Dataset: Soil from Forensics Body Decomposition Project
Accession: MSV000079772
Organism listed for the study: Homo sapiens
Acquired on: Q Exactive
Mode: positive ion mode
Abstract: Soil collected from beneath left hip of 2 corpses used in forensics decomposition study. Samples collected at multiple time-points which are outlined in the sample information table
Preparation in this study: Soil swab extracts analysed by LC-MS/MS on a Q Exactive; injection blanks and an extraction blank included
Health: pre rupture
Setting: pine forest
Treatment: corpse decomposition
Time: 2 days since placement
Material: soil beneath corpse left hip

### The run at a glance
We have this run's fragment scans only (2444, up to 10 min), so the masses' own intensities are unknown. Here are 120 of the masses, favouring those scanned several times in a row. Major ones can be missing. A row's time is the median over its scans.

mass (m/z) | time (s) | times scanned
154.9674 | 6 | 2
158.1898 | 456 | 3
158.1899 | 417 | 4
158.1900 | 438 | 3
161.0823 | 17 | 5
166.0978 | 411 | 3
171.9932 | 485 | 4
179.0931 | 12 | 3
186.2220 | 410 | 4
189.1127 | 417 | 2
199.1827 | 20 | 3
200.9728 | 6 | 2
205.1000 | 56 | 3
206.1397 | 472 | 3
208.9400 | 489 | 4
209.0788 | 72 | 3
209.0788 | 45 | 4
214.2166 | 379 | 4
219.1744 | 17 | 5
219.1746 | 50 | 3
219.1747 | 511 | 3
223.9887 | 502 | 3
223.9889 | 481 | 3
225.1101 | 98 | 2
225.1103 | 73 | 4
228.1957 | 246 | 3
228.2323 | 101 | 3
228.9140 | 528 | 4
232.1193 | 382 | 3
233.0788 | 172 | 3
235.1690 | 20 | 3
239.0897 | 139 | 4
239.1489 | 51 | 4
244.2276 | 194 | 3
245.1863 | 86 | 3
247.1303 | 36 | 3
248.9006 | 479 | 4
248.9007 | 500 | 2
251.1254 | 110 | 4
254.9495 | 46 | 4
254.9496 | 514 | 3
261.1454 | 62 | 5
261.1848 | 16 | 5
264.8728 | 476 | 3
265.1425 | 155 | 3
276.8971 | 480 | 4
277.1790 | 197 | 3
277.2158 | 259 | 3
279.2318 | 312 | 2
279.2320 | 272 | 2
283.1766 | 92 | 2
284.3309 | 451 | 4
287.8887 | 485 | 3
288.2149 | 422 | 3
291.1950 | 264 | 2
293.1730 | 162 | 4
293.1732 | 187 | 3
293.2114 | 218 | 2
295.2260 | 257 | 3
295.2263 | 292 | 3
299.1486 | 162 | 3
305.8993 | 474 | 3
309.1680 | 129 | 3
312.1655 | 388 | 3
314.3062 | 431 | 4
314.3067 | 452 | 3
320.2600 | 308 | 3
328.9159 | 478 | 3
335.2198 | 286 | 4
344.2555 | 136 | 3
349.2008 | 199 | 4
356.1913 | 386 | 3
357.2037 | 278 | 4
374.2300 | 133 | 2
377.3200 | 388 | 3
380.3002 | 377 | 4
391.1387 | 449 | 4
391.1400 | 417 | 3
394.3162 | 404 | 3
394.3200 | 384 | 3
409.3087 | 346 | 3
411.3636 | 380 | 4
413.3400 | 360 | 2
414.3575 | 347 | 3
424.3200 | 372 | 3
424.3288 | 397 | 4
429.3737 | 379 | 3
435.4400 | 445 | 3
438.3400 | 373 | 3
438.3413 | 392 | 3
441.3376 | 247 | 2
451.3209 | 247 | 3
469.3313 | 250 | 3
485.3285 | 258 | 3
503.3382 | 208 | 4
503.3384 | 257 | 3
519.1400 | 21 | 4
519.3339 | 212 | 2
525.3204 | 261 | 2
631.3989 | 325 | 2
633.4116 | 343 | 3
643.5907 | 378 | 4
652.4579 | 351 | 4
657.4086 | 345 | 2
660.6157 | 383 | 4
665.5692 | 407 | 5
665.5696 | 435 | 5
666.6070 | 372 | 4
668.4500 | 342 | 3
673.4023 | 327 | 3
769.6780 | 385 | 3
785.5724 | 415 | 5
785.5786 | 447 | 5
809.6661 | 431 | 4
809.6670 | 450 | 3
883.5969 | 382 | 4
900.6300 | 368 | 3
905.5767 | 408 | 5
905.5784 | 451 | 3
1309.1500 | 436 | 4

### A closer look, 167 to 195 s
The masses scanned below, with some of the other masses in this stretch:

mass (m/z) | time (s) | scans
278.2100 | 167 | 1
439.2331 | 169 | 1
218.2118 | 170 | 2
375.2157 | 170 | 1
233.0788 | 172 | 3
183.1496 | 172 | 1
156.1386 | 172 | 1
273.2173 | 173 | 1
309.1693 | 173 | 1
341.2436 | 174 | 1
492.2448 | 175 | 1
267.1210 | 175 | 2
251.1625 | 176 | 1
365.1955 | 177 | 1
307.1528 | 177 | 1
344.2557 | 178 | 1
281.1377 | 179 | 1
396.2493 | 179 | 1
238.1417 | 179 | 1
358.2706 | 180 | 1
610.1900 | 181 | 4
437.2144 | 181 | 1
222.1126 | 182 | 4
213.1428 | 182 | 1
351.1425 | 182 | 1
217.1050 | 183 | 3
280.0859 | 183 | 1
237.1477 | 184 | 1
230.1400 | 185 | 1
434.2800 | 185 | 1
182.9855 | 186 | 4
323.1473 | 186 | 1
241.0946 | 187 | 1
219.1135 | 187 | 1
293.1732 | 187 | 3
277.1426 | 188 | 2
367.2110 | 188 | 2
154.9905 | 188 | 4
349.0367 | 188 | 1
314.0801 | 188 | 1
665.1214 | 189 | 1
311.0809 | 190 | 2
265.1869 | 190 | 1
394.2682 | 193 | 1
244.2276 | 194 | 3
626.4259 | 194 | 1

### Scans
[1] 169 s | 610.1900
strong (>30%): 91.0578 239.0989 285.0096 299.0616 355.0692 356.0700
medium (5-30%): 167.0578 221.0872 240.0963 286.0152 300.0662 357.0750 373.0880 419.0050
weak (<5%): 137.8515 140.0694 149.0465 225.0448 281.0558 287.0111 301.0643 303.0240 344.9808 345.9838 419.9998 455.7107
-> Likely siloxane background ion.

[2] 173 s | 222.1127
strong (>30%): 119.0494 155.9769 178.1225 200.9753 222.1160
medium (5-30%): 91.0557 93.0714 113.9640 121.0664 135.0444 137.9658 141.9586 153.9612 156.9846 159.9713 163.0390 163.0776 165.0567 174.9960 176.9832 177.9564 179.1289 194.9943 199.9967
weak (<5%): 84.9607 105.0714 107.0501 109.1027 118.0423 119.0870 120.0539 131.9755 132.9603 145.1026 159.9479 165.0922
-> Losses from the precursor: CO2 to 178.1225, C3H9N to 163.0390, C5H7NO3 to 93.0714.

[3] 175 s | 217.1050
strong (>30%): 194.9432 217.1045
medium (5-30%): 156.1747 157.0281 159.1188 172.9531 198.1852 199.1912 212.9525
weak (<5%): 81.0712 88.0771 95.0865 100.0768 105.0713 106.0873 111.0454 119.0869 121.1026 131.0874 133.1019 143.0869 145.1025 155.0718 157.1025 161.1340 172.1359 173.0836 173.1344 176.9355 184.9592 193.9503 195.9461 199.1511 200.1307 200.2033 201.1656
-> Low-mass fragments fit 133.1019 C10H13+.

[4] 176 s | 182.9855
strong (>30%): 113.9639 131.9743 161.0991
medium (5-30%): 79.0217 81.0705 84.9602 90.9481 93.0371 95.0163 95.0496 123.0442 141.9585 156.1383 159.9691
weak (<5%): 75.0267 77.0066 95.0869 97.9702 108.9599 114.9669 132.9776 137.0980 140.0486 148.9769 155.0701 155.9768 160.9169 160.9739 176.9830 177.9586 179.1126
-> Likely inorganic or metal-containing ion.

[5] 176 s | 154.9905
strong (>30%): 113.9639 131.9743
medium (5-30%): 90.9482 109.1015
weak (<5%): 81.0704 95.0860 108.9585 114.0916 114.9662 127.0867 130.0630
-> Reads as iron adduct ion (FeC4H7N2O+).

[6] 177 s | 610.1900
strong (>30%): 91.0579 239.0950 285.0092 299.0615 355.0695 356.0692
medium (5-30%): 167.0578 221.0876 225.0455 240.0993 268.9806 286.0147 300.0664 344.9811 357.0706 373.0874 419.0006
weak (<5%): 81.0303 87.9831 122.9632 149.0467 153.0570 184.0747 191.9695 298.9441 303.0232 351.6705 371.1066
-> Likely siloxane background ion.

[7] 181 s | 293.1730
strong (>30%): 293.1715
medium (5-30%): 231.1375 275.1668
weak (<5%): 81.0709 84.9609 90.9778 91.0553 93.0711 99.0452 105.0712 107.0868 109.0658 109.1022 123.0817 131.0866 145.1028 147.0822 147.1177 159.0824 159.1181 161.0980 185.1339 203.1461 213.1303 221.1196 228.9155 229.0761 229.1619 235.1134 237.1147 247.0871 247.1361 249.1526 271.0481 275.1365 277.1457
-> Low-mass fragments fit 123.0817 C8H11O+, 109.1022 C8H13+, 109.0658 C7H9O+, 99.0452 C5H7O2+, 91.0553 C7H7+, 81.0709 C6H9+.

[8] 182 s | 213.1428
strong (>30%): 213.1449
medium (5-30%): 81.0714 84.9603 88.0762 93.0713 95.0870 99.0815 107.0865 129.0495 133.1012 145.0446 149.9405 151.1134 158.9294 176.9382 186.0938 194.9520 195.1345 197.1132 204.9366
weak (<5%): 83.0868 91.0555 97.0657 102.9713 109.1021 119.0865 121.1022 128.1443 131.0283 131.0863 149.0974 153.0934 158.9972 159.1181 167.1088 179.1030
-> Low-mass fragments fit 128.1443 C8H18N+, 109.1021 C8H13+, 107.0865 C8H11+.

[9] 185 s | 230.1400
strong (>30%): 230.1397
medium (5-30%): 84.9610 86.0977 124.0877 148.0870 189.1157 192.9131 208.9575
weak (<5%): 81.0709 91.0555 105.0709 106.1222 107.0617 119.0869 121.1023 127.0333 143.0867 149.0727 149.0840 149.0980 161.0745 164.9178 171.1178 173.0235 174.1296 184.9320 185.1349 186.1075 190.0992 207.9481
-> Best ion formula, uncertain: C12H16N5+. The call may need more than this one scan.

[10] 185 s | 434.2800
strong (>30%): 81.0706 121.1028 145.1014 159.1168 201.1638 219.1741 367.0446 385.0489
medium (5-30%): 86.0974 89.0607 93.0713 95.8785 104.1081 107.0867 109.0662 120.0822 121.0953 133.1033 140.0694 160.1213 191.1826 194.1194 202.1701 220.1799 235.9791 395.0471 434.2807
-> Best ion formula, uncertain: C27H36N3O2+.
Annotated peaks: 81.0706 C6H9+; 86.0974 C5H12N+; 104.1081 C5H14NO+; 107.0867 C8H11+; 145.1014 C11H13+; 159.1168 C12H15+; 201.1638 C15H21+; 219.1741 C15H23O+; 434.2807 C27H36N3O2+ precursor

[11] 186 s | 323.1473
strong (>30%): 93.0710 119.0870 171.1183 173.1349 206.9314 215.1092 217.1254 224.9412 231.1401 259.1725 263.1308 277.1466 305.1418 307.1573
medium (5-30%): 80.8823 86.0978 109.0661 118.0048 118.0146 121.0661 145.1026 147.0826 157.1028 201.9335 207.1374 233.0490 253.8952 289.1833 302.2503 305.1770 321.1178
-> Low-mass fragments fit 171.1183 C13H15+, 93.0710 C7H9+.

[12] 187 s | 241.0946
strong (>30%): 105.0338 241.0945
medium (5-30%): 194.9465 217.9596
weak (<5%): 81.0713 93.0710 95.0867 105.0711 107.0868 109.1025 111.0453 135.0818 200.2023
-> Candidate ion formulas, none certain: C7H18N2O5P+, score 0.11.

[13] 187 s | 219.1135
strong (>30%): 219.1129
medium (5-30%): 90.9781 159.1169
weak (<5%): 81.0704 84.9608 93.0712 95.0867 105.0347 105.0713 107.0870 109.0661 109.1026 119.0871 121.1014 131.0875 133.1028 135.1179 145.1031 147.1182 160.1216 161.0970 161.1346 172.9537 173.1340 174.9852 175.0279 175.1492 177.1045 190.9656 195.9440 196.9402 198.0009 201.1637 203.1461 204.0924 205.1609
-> Low-mass fragments fit 135.1179 C10H15+, 95.0867 C7H11+, 81.0704 C6H9+.

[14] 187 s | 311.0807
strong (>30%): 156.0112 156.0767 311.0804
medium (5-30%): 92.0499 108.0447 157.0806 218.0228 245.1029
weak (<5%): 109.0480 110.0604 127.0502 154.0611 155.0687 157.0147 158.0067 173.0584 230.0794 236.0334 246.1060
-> C12H14N4O4S, seen as [M+H]+. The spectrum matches Sulfadimethoxine, n1c(OC)cc(NS(=O)(=O)c2ccc(N)cc2)nc1OC (MSI level 2). Alternative with the same formula: Sulfadoxine (COc1ncnc(NS(=O)(=O)c2ccc(N)cc2)c1OC). Compound class: Benzenoids / Benzene and substituted derivatives.
Annotated peaks: 92.0499 C6H6N+; 108.0447 C6H6NO+; 110.0604 C6H8NO+; 127.0502 C5H7N2O2+; 154.0611 C6H8N3O2+; 156.0112 C6H6NO2S+; 156.0767 C6H10N3O2+; 218.0228 C6H8N3O4S+; 245.1029 C12H13N4O2+; 311.0804 C12H15N4O4S+ precursor

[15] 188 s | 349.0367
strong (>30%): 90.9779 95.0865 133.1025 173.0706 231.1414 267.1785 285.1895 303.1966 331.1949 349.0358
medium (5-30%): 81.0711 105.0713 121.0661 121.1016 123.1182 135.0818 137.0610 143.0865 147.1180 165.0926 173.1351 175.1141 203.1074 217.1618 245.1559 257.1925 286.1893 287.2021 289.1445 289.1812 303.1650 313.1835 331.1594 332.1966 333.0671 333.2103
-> Comes out with scan 14, and together they fit one molecule, C12H14N4O4S, as [M+H]+ there and [M+K]+ here. So this ion is probably C12H14KN4O4S+.

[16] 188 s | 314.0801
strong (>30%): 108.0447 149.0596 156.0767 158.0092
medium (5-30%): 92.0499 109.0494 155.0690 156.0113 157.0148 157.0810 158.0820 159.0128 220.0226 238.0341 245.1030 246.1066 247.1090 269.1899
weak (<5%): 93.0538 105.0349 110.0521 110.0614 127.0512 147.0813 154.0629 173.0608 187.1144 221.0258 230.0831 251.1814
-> Low-mass fragments fit 156.0767 C6H10N3O2+, 92.0499 C6H6N+.

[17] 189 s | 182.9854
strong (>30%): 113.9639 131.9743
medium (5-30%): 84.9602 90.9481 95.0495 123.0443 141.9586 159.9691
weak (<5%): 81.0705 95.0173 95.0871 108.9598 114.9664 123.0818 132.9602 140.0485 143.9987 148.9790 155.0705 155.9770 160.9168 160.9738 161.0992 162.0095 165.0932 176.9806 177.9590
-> Likely inorganic or metal-containing ion.

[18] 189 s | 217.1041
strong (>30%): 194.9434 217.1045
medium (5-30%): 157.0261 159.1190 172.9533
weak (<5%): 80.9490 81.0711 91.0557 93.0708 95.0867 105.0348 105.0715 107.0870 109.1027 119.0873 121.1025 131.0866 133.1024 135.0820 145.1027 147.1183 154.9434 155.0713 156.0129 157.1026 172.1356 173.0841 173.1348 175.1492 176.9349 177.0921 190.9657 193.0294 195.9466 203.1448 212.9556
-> Likely inorganic or metal-containing ion. A better scan would help confirm this.

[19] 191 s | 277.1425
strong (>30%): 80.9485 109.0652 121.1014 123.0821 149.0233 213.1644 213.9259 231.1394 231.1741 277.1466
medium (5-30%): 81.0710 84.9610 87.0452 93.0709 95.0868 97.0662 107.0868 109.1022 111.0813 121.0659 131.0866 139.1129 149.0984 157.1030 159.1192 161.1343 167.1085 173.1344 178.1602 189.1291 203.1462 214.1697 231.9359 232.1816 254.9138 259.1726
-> Best ion formula, uncertain: C16H21O4+.

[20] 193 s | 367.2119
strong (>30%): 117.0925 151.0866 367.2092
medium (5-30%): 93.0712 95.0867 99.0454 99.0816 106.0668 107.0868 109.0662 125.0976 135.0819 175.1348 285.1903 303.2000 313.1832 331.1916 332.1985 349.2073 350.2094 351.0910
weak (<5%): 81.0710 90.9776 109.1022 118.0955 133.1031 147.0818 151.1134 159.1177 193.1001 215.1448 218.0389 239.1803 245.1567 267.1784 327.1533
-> Losses from the precursor: 2 H2O to 331.1916. Low-mass fragments fit 109.1022 C8H13+, 99.0816 C6H11O+, 95.0867 C7H11+.

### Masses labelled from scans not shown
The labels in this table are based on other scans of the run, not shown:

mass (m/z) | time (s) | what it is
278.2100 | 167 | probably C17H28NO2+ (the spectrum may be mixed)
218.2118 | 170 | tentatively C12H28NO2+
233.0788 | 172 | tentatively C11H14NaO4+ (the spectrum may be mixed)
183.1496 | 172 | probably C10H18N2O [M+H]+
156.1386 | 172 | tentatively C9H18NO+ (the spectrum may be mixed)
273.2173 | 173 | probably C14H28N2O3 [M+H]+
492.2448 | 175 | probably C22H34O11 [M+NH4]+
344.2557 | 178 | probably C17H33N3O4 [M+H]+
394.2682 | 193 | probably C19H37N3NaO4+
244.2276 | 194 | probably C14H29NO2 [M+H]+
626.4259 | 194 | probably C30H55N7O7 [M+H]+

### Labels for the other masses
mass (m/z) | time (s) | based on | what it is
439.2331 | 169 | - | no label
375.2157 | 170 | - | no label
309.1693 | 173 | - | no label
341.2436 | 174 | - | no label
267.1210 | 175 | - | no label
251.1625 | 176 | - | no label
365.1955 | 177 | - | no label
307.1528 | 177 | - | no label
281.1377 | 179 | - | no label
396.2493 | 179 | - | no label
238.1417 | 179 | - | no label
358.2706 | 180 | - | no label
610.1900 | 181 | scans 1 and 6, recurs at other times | probably a siloxane background ion (perhaps background, or a peak's tail)
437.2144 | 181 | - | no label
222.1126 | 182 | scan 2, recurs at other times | no label (perhaps background, or a peak's tail)
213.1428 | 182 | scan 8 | no label
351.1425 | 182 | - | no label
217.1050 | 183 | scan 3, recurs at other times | no label (perhaps background, or a peak's tail)
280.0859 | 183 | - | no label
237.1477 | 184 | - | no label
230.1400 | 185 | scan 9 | tentatively C12H16N5+
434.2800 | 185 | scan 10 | tentatively C27H36N3O2+
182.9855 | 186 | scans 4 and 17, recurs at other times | probably an inorganic or metal-containing ion (perhaps background, or a peak's tail)
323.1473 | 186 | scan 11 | no label
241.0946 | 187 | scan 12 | no label
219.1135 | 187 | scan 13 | no label
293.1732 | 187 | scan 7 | no label
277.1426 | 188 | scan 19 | tentatively C16H21O4+
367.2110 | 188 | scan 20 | no label
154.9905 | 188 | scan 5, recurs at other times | probably an iron adduct ion (perhaps background, or a peak's tail)
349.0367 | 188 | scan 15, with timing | probably [M+K]+ of the molecule that gives 311.0809 (putatively Sulfadimethoxine or an isomer), often an added standard
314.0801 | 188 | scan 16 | no label
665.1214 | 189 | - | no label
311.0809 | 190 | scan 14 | putatively Sulfadimethoxine or an isomer, C12H14N4O4S [M+H]+, often an added standard
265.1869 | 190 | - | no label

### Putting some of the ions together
- At 190 s, 2 masses probably come from one molecule, putatively Sulfadimethoxine or an isomer (C12H14N4O4S), often an added standard: 311.0809 [M+H]+ and 349.0367 [M+K]+.